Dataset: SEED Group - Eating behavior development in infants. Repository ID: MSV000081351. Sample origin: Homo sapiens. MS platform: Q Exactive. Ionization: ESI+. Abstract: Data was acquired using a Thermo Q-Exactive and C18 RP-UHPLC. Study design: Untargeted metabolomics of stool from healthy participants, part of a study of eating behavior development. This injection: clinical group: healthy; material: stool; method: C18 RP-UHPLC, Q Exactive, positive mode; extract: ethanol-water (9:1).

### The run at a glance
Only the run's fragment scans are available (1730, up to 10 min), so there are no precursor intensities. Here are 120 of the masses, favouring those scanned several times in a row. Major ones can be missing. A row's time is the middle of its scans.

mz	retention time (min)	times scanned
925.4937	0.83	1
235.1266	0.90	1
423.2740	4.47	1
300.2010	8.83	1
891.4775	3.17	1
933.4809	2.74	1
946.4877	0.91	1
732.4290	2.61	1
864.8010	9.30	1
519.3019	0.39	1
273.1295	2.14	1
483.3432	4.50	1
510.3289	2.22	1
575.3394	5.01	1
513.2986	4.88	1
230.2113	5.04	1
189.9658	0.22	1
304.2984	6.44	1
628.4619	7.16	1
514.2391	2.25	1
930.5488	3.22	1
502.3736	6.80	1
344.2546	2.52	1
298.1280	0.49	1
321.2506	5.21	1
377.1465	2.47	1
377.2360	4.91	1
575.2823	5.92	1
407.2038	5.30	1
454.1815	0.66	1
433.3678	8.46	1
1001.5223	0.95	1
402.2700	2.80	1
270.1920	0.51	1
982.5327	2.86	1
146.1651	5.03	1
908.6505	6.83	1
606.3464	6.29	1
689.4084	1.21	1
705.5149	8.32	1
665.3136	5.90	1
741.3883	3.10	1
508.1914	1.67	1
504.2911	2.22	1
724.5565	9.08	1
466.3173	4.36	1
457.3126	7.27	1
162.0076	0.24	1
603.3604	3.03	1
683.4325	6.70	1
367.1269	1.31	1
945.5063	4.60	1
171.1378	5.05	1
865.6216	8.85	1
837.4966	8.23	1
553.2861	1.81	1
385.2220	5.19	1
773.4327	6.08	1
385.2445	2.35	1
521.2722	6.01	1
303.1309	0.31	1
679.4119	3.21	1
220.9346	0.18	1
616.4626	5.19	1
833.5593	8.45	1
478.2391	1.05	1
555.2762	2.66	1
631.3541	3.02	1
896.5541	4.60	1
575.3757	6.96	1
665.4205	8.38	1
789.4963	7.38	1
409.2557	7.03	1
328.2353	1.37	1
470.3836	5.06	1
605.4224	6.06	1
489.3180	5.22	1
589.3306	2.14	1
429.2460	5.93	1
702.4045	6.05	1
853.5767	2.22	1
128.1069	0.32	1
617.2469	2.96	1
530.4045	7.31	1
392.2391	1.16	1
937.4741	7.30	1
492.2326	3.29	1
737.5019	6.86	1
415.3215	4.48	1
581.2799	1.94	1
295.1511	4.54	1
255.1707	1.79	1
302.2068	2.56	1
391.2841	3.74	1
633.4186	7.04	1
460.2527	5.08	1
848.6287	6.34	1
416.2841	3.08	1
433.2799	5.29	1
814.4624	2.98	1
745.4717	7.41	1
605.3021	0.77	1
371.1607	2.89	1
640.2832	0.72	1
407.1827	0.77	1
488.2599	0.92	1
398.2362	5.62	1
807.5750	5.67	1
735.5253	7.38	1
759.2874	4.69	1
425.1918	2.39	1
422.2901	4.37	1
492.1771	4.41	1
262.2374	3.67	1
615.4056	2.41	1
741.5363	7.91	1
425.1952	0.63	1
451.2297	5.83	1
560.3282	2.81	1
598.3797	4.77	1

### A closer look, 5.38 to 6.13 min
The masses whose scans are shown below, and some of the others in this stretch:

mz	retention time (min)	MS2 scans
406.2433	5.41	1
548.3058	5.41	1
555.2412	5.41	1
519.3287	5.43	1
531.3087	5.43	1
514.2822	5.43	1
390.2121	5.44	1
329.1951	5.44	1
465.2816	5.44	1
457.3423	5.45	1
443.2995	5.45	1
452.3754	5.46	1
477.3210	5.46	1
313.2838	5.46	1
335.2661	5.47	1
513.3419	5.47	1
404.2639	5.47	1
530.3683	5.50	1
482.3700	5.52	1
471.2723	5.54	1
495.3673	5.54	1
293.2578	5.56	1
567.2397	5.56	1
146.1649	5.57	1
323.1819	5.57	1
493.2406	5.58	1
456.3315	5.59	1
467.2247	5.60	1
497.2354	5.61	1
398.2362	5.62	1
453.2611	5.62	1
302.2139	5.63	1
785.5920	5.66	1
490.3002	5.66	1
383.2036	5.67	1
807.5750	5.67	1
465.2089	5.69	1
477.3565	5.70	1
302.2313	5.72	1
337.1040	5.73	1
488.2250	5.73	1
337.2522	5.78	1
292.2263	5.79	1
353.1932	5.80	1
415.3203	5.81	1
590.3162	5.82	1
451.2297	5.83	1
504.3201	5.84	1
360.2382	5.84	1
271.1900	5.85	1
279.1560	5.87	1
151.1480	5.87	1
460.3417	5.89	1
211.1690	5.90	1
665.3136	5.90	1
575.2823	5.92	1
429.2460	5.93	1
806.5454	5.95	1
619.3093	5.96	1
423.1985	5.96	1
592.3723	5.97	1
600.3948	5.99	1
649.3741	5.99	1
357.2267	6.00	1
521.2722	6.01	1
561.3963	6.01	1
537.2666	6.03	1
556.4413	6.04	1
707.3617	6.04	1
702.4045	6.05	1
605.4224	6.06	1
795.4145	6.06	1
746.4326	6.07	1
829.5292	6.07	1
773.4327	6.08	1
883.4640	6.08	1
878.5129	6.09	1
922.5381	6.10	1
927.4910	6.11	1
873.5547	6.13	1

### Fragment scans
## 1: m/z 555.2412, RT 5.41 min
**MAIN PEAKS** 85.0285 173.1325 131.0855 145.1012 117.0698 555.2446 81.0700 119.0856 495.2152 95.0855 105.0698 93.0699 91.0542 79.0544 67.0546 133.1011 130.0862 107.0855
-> Likely formula C25H40O12 ([M+Na]+, ion C25H40NaO12+). Another ion of the same compound would help confirm this.
Assigned peaks: 67.0546 C5H7+; 79.0544 C6H7+; 81.0700 C6H9+; 85.0285 C4H5O2+; 91.0542 C7H7+; 93.0699 C7H9+; 95.0855 C7H11+; 105.0698 C8H9+; 107.0855 C8H11+; 117.0698 C9H9+; 119.0856 C9H11+; 131.0855 C10H11+; 145.1012 C11H13+; 173.1325 C13H17+; 555.2446 C25H40NaO12+ precursor

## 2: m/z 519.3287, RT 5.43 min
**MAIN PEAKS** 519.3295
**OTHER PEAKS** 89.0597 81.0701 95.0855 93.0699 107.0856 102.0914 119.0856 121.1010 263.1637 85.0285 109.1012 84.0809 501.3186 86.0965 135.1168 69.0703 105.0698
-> Ranked ion formulas (unconfirmed): C25H47N2O9+, score 0.33. Precursor loses H2O to 501.3186. By mass alone: 135.1168 C10H15+, 121.1010 C9H13+, 119.0856 C9H11+, 109.1012 C8H13+, 107.0856 C8H11+, 105.0698 C8H9+, 102.0914 C5H12NO+, 95.0855 C7H11+, 93.0699 C7H9+, 89.0597 C4H9O2+, 86.0965 C5H12N+, 85.0285 C4H5O2+, 84.0809 C5H10N+, 81.0701 C6H9+, 69.0703 C5H9+. Possible markers: 89.0597 (polyethylene glycol unit), 86.0965 (leucine or isoleucine immonium), 84.0809 (lysine or pipecolate immonium).

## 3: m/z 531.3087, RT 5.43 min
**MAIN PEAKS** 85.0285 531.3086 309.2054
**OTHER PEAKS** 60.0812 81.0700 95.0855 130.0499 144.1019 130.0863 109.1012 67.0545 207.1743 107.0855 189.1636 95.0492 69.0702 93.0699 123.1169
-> Ranked ion formulas (unconfirmed): C26H47N2O7S+, score 0.38. By mass alone: 144.1019 C7H14NO2+, 130.0863 C6H12NO2+, 130.0499 C5H8NO3+, 109.1012 C8H13+, 107.0855 C8H11+, 95.0855 C7H11+, 95.0492 C6H7O+, 85.0285 C4H5O2+, 81.0700 C6H9+, 67.0545 C5H7+, 60.0812 C3H10N+. Possible markers: 85.0285 (the acylcarnitine marker).

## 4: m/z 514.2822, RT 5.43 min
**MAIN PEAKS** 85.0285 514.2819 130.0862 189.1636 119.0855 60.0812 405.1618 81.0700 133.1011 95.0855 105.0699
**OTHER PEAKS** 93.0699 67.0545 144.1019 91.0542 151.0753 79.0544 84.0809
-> Ranked ion formulas (unconfirmed): C26H44NO7S+, score 0.53. If C26H44NO7S+: assigned product ions: 189.1636 C14H21+, 151.0753 C9H11O2+, 144.1019 C7H14NO2+, 130.0862 C6H12NO2+, 119.0855 C9H11+, 105.0699 C8H9+, 95.0855 C7H11+, 93.0699 C7H9+, 91.0542 C7H7+, 85.0285 C4H5O2+, 84.0809 C5H10N+, 81.0700 C6H9+, 79.0544 C6H7+, 67.0545 C5H7+, 60.0812 C3H10N+.

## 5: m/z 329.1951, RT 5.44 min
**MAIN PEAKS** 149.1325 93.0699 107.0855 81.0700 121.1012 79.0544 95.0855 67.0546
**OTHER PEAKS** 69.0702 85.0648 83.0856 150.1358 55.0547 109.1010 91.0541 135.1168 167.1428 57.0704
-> Likely formula C17H28O6 ([M+H]+, ion C17H29O6+).
Assigned peaks: 55.0547 C4H7+; 57.0704 C4H9+; 67.0546 C5H7+; 69.0702 C5H9+; 79.0544 C6H7+; 81.0700 C6H9+; 83.0856 C6H11+; 85.0648 C5H9O+; 91.0541 C7H7+; 93.0699 C7H9+; 95.0855 C7H11+; 107.0855 C8H11+; 109.1010 C8H13+; 121.1012 C9H13+; 135.1168 C10H15+; 149.1325 C11H17+; 167.1428 C11H19O+

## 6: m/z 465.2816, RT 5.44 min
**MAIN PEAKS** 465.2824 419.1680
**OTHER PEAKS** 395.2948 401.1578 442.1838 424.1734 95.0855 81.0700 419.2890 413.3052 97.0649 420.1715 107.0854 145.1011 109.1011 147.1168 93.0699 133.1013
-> Tentative composition C24H42NaO7+. Another ion of the same compound would help confirm this.

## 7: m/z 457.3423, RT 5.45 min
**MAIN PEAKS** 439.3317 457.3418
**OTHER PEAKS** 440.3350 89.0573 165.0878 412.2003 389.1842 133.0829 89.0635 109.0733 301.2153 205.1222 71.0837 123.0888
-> Likely formula C28H44N2O3 ([M+H]+, ion C28H45N2O3+).
Assigned peaks: 439.3317 C28H43N2O2+ (loss of H2O); 457.3418 C28H45N2O3+ precursor

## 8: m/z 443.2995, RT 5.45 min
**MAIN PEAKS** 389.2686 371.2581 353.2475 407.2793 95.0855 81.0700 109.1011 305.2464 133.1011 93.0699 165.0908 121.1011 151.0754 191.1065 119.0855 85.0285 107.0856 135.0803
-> Tentative composition C24H43O7+. A better scan would help confirm this.
Structure candidates for C24H42O7 [M+H]+, most likely first: Ascorbyl stearate, CCCCCCCCCCCCCCCCCC(=O)OCC(O)C1OC(=O)C(O)=C1O, p=19%; something else, p=81%
Assigned peaks: 81.0700 C6H9+; 85.0285 C4H5O2+; 93.0699 C7H9+; 95.0855 C7H11+; 107.0856 C8H11+; 109.1011 C8H13+; 119.0855 C9H11+; 121.1011 C9H13+; 135.0803 C9H11O+; 151.0754 C9H11O2+; 165.0908 C10H13O2+; 191.1065 C12H15O2+; 305.2464 C20H33O2+; 353.2475 C24H33O2+; 371.2581 C24H35O3+; 389.2686 C24H37O4+ (loss of 3 H2O); 407.2793 C24H39O5+ (loss of 2 H2O)

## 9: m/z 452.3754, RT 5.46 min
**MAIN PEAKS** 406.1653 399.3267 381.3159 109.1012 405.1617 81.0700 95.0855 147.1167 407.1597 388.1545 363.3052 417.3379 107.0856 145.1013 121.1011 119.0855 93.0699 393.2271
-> Precursor loses H2O + NH3 to 417.3379. By mass alone: 147.1167 C11H15+, 145.1013 C11H13+, 121.1011 C9H13+, 119.0855 C9H11+, 109.1012 C8H13+, 107.0856 C8H11+, 95.0855 C7H11+, 93.0699 C7H9+, 81.0700 C6H9+.

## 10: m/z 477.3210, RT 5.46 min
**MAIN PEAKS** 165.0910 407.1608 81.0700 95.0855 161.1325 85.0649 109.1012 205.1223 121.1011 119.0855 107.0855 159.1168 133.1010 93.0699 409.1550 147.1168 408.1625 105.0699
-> Tentative composition C28H45O6+. Another ion of the same compound would help confirm this.
Assigned peaks: 81.0700 C6H9+; 85.0649 C5H9O+; 93.0699 C7H9+; 95.0855 C7H11+; 105.0699 C8H9+; 107.0855 C8H11+; 109.1012 C8H13+; 119.0855 C9H11+; 121.1011 C9H13+; 147.1168 C11H15+; 159.1168 C12H15+; 161.1325 C12H17+; 165.0910 C10H13O2+; 205.1223 C13H17O2+

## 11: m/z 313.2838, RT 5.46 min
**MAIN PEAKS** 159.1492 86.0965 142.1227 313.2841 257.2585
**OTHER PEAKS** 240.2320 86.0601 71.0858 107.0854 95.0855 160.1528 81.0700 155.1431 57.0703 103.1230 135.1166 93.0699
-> Best formula C18H36N2O2 as [M+H]+; not identified further.
Assigned peaks: 86.0601 C4H8NO+; 86.0965 C5H12N+; 142.1227 C8H16NO+; 159.1492 C8H19N2O+; 240.2320 C15H30NO+ (loss of C3H7NO); 257.2585 C15H33N2O+ (loss of C3H4O); 313.2841 C18H37N2O2+ precursor

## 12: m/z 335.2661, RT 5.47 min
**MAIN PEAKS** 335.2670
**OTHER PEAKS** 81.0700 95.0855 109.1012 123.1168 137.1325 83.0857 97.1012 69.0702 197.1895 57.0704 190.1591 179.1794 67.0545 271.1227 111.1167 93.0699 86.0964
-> Comes out with scan 11, and the two masses fit one molecule, C18H36N2O2, as [M+H]+ there and [M+Na]+ here. Without that clue: By mass alone: 137.1325 C10H17+, 123.1168 C9H15+, 111.1167 C8H15+, 109.1012 C8H13+, 97.1012 C7H13+, 95.0855 C7H11+, 93.0699 C7H9+, 86.0964 C5H12N+, 83.0857 C6H11+, 81.0700 C6H9+, 69.0702 C5H9+, 67.0545 C5H7+, 57.0704 C4H9+. Possible markers: 86.0964 (leucine or isoleucine immonium).

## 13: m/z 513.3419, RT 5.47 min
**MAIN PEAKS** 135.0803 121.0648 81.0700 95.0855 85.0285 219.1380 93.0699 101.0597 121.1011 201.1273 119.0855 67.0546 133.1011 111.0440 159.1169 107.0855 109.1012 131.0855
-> Likely formula C28H48O8 ([M+H]+, ion C28H49O8+).
Assigned peaks: 67.0546 C5H7+; 81.0700 C6H9+; 85.0285 C4H5O2+; 93.0699 C7H9+; 95.0855 C7H11+; 101.0597 C5H9O2+; 107.0855 C8H11+; 109.1012 C8H13+; 111.0440 C6H7O2+; 119.0855 C9H11+; 121.0648 C8H9O+; 121.1011 C9H13+; 131.0855 C10H11+; 135.0803 C9H11O+; 159.1169 C12H15+; 201.1273 C14H17O+; 219.1380 C14H19O2+

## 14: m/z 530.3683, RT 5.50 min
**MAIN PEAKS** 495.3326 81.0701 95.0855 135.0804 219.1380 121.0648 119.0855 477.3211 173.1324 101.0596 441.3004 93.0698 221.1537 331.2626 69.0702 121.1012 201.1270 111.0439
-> Appears at about the same time as scan 13, and the two masses fit one molecule, C28H48O8, as [M+H]+ there and [M+NH4]+ here. So this ion is probably C28H52NO8+.
Assigned peaks: 69.0702 C5H9+; 81.0701 C6H9+; 93.0698 C7H9+; 95.0855 C7H11+; 101.0596 C5H9O2+; 111.0439 C6H7O2+; 119.0855 C9H11+; 121.0648 C8H9O+; 121.1012 C9H13+; 135.0804 C9H11O+; 173.1324 C13H17+; 201.1270 C14H17O+; 219.1380 C14H19O2+; 221.1537 C14H21O2+; 441.3004 C28H41O4+; 477.3211 C28H45O6+ (loss of 2 H2O + NH3); 495.3326 C28H47O7+ (loss of H2O + NH3)

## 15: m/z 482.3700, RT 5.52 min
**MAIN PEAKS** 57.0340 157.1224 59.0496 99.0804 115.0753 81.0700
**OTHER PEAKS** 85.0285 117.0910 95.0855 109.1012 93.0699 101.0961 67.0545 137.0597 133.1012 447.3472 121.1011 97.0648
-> Likely formula C24H48O8 ([M+NH4]+, ion C24H52NO8+).
Structure candidates for C24H48O8 [M+NH4]+, most likely first: C=CCOCC(C)OCC(C)OCC(C)OCC(C)OCC(C)OCC(C)OCC(C)O (in silico), p=10%; 1,5,9,13,17,21,25,29-octaoxacyclodotriacontane, C1COCCCOCCCOCCCOCCCOCCCOCCCOCCCOC1, p=8%; something else, p=82%
Assigned peaks: 57.0340 C3H5O+; 59.0496 C3H7O+; 67.0545 C5H7+; 81.0700 C6H9+; 85.0285 C4H5O2+; 93.0699 C7H9+; 95.0855 C7H11+; 99.0804 C6H11O+; 101.0961 C6H13O+; 109.1012 C8H13+; 115.0753 C6H11O2+; 117.0910 C6H13O2+; 121.1011 C9H13+; 137.0597 C8H9O2+; 157.1224 C9H17O2+

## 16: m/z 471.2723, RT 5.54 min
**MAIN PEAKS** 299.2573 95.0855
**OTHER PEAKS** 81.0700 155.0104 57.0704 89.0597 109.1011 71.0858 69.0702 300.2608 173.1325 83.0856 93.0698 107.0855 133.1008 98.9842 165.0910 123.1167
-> Probably LPG 15:0, C21H43O9P, as [M+H]+.
Assigned peaks: 57.0704 C4H9+; 69.0702 C5H9+; 71.0858 C5H11+; 81.0700 C6H9+; 83.0856 C6H11+; 89.0597 C4H9O2+; 93.0698 C7H9+; 95.0855 C7H11+; 98.9842 H4O4P+; 107.0855 C8H11+; 109.1011 C8H13+; 123.1167 C9H15+; 155.0104 C3H8O5P+; 165.0910 C10H13O2+; 173.1325 C13H17+; 299.2573 C18H35O3+

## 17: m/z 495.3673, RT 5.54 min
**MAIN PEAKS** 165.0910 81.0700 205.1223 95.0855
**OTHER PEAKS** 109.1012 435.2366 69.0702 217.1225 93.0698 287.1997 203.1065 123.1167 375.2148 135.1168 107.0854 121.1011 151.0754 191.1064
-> Likely formula C29H50O6 ([M+H]+, ion C29H51O6+).
Assigned peaks: 69.0702 C5H9+; 81.0700 C6H9+; 93.0698 C7H9+; 95.0855 C7H11+; 107.0854 C8H11+; 109.1012 C8H13+; 121.1011 C9H13+; 123.1167 C9H15+; 135.1168 C10H15+; 151.0754 C9H11O2+; 165.0910 C10H13O2+; 191.1064 C12H15O2+; 203.1065 C13H15O2+; 205.1223 C13H17O2+; 217.1225 C14H17O2+

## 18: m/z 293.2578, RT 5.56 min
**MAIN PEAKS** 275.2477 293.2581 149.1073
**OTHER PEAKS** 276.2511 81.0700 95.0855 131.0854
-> Tentative composition C18H33N2O+.
Assigned peaks: 149.1073 C9H13N2+; 275.2477 C18H31N2+ (loss of H2O); 293.2581 C18H33N2O+ precursor

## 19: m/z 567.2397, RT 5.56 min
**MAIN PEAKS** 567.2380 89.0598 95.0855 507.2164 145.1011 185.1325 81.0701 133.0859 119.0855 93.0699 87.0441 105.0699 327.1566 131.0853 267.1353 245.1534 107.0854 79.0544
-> Ranked ion formulas (unconfirmed): C23H39N2O14+, score 0.72. If C23H39N2O14+: fragments: 507.2164 C21H35N2O12+, 327.1566 C15H23N2O6+, 267.1353 C13H19N2O4+, 245.1534 C16H21O2+, 185.1325 C14H17+, 145.1011 C11H13+, 131.0853 C10H11+, 119.0855 C9H11+, 107.0854 C8H11+, 105.0699 C8H9+, 95.0855 C7H11+, 93.0699 C7H9+, 89.0598 C4H9O2+, 87.0441 C4H7O2+, 81.0701 C6H9+, 79.0544 C6H7+.

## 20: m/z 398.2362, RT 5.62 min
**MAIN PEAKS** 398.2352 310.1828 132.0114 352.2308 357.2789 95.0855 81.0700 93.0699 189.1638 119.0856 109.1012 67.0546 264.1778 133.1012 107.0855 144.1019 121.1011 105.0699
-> Likely formula C21H35NO4S ([M+H]+, ion C21H36NO4S+). A better scan would help confirm this.
Assigned peaks: 67.0546 C5H7+; 81.0700 C6H9+; 93.0699 C7H9+; 95.0855 C7H11+; 105.0699 C8H9+; 107.0855 C8H11+; 109.1012 C8H13+; 119.0856 C9H11+; 121.1011 C9H13+; 132.0114 C4H6NO2S+; 144.1019 C7H14NO2+; 189.1638 C14H21+; 264.1778 C16H26NS+; 310.1828 C17H28NO2S+ (loss of C4H8O2); 352.2308 C20H34NO2S+ (loss of CH2O2); 398.2352 C21H36NO4S+ precursor

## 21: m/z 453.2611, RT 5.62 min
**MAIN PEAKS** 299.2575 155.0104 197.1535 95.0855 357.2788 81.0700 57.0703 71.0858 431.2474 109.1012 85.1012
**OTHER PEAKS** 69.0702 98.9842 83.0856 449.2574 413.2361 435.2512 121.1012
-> Tentative composition C21H42O8P+. Class: Glycerophospholipids.
Assigned peaks: 57.0703 C4H9+; 69.0702 C5H9+; 71.0858 C5H11+; 81.0700 C6H9+; 83.0856 C6H11+; 85.1012 C6H13+; 95.0855 C7H11+; 98.9842 H4O4P+; 109.1012 C8H13+; 121.1012 C9H13+; 155.0104 C3H8O5P+; 197.1535 C12H21O2+; 299.2575 C18H35O3+; 435.2512 C21H40O7P+ (loss of H2O)

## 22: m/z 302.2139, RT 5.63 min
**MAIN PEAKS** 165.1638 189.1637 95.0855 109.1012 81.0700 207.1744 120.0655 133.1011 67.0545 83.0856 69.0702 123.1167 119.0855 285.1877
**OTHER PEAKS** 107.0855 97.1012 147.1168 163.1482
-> Tentative composition C16H32NO2S+.
Assigned peaks: 67.0545 C5H7+; 69.0702 C5H9+; 81.0700 C6H9+; 83.0856 C6H11+; 95.0855 C7H11+; 97.1012 C7H13+; 107.0855 C8H11+; 109.1012 C8H13+; 119.0855 C9H11+; 123.1167 C9H15+; 147.1168 C11H15+; 163.1482 C12H19+; 165.1638 C12H21+; 189.1637 C14H21+; 207.1744 C14H23O+; 285.1877 C16H29O2S+ (loss of NH3)

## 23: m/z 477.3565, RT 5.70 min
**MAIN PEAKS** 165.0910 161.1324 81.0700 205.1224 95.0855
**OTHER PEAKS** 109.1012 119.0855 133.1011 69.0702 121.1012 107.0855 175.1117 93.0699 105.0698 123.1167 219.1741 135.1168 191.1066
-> The ion is C29H49O5+.
Assigned peaks: 69.0702 C5H9+; 81.0700 C6H9+; 93.0699 C7H9+; 95.0855 C7H11+; 105.0698 C8H9+; 107.0855 C8H11+; 109.1012 C8H13+; 119.0855 C9H11+; 121.1012 C9H13+; 123.1167 C9H15+; 135.1168 C10H15+; 161.1324 C12H17+; 165.0910 C10H13O2+; 175.1117 C12H15O+; 191.1066 C12H15O2+; 205.1224 C13H17O2+; 219.1741 C15H23O+

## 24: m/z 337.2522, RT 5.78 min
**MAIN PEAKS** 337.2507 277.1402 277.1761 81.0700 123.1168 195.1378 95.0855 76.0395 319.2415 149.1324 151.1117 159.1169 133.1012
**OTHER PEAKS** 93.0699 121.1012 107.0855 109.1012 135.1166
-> The ion is C24H33O+. Another ion of the same compound would help confirm this.
Assigned peaks: 81.0700 C6H9+; 93.0699 C7H9+; 95.0855 C7H11+; 107.0855 C8H11+; 109.1012 C8H13+; 121.1012 C9H13+; 123.1168 C9H15+; 135.1166 C10H15+; 149.1324 C11H17+; 151.1117 C10H15O+; 159.1169 C12H15+; 319.2415 C24H31+ (loss of H2O); 337.2507 C24H33O+ precursor

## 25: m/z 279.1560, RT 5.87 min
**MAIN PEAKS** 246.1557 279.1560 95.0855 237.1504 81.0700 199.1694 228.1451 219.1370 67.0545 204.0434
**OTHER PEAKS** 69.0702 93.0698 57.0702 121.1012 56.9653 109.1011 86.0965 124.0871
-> By mass alone: 121.1012 C9H13+, 109.1011 C8H13+, 95.0855 C7H11+, 93.0698 C7H9+, 86.0965 C5H12N+, 81.0700 C6H9+, 69.0702 C5H9+, 67.0545 C5H7+, 57.0702 C4H9+.

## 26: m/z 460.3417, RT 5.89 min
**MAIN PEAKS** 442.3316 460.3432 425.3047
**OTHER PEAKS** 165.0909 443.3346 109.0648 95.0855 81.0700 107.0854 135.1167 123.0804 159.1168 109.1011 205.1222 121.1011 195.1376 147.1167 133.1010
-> The ion is C28H46NO4+.
Assigned peaks: 81.0700 C6H9+; 95.0855 C7H11+; 107.0854 C8H11+; 109.0648 C7H9O+; 109.1011 C8H13+; 121.1011 C9H13+; 123.0804 C8H11O+; 135.1167 C10H15+; 147.1167 C11H15+; 159.1168 C12H15+; 165.0909 C10H13O2+; 195.1376 C12H19O2+; 205.1222 C13H17O2+; 425.3047 C28H41O3+ (loss of H2O + NH3); 442.3316 C28H44NO3+ (loss of H2O); 460.3432 C28H46NO4+ precursor

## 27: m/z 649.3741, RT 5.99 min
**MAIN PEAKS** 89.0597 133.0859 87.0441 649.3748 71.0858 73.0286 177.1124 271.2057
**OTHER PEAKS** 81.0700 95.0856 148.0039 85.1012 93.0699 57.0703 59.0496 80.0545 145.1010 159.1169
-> Tentatively CCCCCCCCCC(=O)OCCOCCOCCOCCOCCOCCOCCOCCOCCOCC(=O)O (C30H58O13, [M+Na]+). A better scan would help confirm this.
Structure candidates for C30H58O13 [M+Na]+, most likely first: CCCCCCCCCC(=O)OCCOCCOCCOCCOCCOCCOCCOCCOCCOCC(=O)O, p=60%; something else, p=40%
Assigned peaks: 57.0703 C4H9+; 59.0496 C3H7O+; 71.0858 C5H11+; 73.0286 C3H5O2+; 81.0700 C6H9+; 85.1012 C6H13+; 87.0441 C4H7O2+; 89.0597 C4H9O2+; 93.0699 C7H9+; 95.0856 C7H11+; 145.1010 C11H13+; 159.1169 C12H15+; 177.1124 C8H17O4+; 271.2057 C19H27O+; 649.3748 C30H58NaO13+ precursor

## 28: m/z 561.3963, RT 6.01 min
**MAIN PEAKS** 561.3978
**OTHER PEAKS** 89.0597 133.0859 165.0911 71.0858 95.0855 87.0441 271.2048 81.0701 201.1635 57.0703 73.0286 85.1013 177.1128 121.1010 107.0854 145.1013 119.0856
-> [M+Na]+ of C28H58O9; a weak lead is Octaethylene glycol monododecyl ether, CCCCCCCCCCCCOCCOCCOCCOCCOCCOCCOCCOCCO or something close to it. Another ion of the same compound would help confirm this.
Assigned peaks: 57.0703 C4H9+; 71.0858 C5H11+; 73.0286 C3H5O2+; 81.0701 C6H9+; 85.1013 C6H13+; 87.0441 C4H7O2+; 89.0597 C4H9O2+; 95.0855 C7H11+; 107.0854 C8H11+; 119.0856 C9H11+; 121.1010 C9H13+; 145.1013 C11H13+; 165.0911 C10H13O2+; 177.1128 C8H17O4+; 201.1635 C15H21+; 271.2048 C19H27O+; 561.3978 C28H58NaO9+ precursor

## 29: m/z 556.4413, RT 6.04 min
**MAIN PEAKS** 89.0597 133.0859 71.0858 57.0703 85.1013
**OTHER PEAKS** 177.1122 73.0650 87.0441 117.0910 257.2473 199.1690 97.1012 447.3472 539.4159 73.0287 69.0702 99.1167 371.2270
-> Comes out with scan 28, and the two masses fit one molecule, C28H58O9, as [M+Na]+ there and [M+NH4]+ here. Likely Octaethylene glycol monododecyl ether, CCCCCCCCCCCCOCCOCCOCCOCCOCCOCCOCCOCCO or a close isomer (C28H58O9, [M+NH4]+).
Assigned peaks: 57.0703 C4H9+; 71.0858 C5H11+; 73.0650 C4H9O+; 85.1013 C6H13+; 87.0441 C4H7O2+; 89.0597 C4H9O2+; 97.1012 C7H13+; 117.0910 C6H13O2+; 177.1122 C8H17O4+; 199.1690 C12H23O2+; 257.2473 C16H33O2+

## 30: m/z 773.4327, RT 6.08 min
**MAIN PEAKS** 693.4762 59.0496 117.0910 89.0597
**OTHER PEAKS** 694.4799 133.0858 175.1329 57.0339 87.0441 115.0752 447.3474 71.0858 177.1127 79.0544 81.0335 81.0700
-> Precursor loses SO3 to 693.4762. By mass alone: 117.0910 C6H13O2+, 89.0597 C4H9O2+, 59.0496 C3H7O+. Possible markers: 89.0597 (polyethylene glycol unit).

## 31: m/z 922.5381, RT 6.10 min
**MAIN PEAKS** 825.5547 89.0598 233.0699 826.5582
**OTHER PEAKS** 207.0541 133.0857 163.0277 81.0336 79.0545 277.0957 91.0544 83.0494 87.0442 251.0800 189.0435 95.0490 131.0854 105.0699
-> By mass alone: 131.0854 C10H11+, 91.0544 C7H7+, 89.0598 C4H9O2+, 87.0442 C4H7O2+, 83.0494 C5H7O+, 81.0336 C5H5O+, 79.0545 C6H7+. Possible markers: 89.0598 (polyethylene glycol unit).

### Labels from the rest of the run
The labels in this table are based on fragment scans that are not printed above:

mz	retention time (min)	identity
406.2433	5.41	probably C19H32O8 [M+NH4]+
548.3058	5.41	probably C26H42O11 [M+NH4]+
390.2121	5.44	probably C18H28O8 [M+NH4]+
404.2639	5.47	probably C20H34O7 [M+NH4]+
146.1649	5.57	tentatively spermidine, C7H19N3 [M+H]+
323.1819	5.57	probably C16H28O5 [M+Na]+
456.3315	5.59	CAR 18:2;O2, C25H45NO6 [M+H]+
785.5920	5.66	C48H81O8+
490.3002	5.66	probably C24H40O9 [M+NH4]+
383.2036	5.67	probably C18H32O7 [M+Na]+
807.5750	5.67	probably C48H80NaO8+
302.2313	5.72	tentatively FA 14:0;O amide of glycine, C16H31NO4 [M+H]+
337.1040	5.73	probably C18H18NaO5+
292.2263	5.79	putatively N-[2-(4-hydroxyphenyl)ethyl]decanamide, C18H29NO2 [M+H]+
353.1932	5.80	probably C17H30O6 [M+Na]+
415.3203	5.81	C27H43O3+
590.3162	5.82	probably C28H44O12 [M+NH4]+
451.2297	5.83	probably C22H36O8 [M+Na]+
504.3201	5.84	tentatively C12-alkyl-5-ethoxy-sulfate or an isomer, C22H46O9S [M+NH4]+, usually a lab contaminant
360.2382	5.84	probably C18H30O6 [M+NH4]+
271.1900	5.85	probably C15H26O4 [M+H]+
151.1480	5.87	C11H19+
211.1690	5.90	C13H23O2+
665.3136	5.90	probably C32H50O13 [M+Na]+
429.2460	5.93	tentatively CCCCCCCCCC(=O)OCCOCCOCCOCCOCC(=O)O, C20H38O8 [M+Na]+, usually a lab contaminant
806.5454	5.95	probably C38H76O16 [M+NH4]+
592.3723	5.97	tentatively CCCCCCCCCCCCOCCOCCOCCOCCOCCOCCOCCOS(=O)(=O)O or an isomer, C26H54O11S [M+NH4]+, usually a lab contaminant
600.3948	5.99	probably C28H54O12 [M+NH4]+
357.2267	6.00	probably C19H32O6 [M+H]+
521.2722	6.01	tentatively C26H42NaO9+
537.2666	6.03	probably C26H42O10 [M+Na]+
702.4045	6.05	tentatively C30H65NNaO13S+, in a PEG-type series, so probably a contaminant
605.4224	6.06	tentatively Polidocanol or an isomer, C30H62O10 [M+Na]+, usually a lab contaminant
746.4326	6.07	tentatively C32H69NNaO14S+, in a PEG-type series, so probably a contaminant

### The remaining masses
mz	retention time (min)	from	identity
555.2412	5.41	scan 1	probably C25H40O12 [M+Na]+
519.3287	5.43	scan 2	unknown
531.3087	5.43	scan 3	unknown
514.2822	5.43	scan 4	unknown
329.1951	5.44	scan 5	probably C17H28O6 [M+H]+
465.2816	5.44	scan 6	tentatively C24H42NaO7+
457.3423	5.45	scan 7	probably C28H44N2O3 [M+H]+
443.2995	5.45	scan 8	tentatively C24H43O7+
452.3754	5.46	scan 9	unknown
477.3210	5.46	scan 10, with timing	probably [M+H-2H2O]+ of the molecule that gives 513.3419 (C28H48O8)
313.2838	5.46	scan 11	probably C18H36N2O2 [M+H]+
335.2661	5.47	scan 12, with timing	probably [M+Na]+ of the molecule that gives 313.2838 (C18H36N2O2)
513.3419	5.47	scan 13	probably C28H48O8 [M+H]+
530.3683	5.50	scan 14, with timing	probably [M+NH4]+ of the molecule that gives 513.3419 (C28H48O8)
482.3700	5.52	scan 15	probably C24H48O8 [M+NH4]+
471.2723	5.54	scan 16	likely LPG 15:0, C21H43O9P [M+H]+
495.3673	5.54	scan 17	probably C29H50O6 [M+H]+
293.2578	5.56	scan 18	tentatively C18H33N2O+
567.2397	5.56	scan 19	unknown
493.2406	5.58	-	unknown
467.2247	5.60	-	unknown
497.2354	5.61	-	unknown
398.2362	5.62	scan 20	probably C21H35NO4S [M+H]+
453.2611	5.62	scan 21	tentatively C21H42O8P+
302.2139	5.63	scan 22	tentatively C16H32NO2S+
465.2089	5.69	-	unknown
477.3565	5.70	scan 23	C29H49O5+
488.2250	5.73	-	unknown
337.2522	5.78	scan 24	probably C24H33O+
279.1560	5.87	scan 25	unknown
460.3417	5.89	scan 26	C28H46NO4+
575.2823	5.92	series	likely a PEG-type polymer or detergent, one of a series 44.026 Da apart in neutral mass
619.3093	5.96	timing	probably [M+2Na-H]+ of the molecule that gives 592.3723 (tentatively CCCCCCCCCCCCOCCOCCOCCOCCOCCOCCOCCOS(=O)(=O)O or an isomer), usually a lab contaminant
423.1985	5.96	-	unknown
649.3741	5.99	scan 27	tentatively CCCCCCCCCC(=O)OCCOCCOCCOCCOCCOCCOCCOCCOCCOCC(=O)O, C30H58O13 [M+Na]+, usually a lab contaminant
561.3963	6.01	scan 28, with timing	probably [M+Na]+ of the molecule that gives 556.4413 (likely Octaethylene glycol monododecyl ether or an isomer), usually a lab contaminant
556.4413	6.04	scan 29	likely Octaethylene glycol monododecyl ether or an isomer, C28H58O9 [M+NH4]+, usually a lab contaminant
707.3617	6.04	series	likely a PEG-type polymer or detergent, one of a series 44.026 Da apart in neutral mass
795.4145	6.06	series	likely a PEG-type polymer or detergent, one of a series 44.026 Da apart in neutral mass
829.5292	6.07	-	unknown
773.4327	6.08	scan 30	unknown
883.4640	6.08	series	likely a PEG-type polymer or detergent, one of a series 44.026 Da apart in neutral mass
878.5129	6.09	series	likely a PEG-type polymer or detergent, one of a series 44.026 Da apart in neutral mass
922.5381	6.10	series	likely a PEG-type polymer or detergent, one of a series 44.026 Da apart in neutral mass
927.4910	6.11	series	likely a PEG-type polymer or detergent, one of a series 44.026 Da apart in neutral mass
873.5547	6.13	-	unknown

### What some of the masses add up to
- At 5.46 min, 2 masses probably come from one molecule, C18H36N2O2: 313.2838 [M+H]+ and 335.2661 [M+Na]+.
- At 5.47 min, 3 masses probably come from one molecule, C28H48O8: 513.3419 [M+H]+, 530.3683 [M+NH4]+ and 477.3210 [M+H-2H2O]+.
- At 5.97 min, 2 masses probably come from one molecule, tentatively CCCCCCCCCCCCOCCOCCOCCOCCOCCOCCOCCOS(=O)(=O)O or an isomer (C26H54O11S), usually a lab contaminant: 592.3723 [M+NH4]+ and 619.3093 [M+2Na-H]+.
- At 6.04 min, 2 masses probably come from one molecule, likely Octaethylene glycol monododecyl ether or an isomer (C28H58O9), usually a lab contaminant: 556.4413 [M+NH4]+ and 561.3963 [M+Na]+.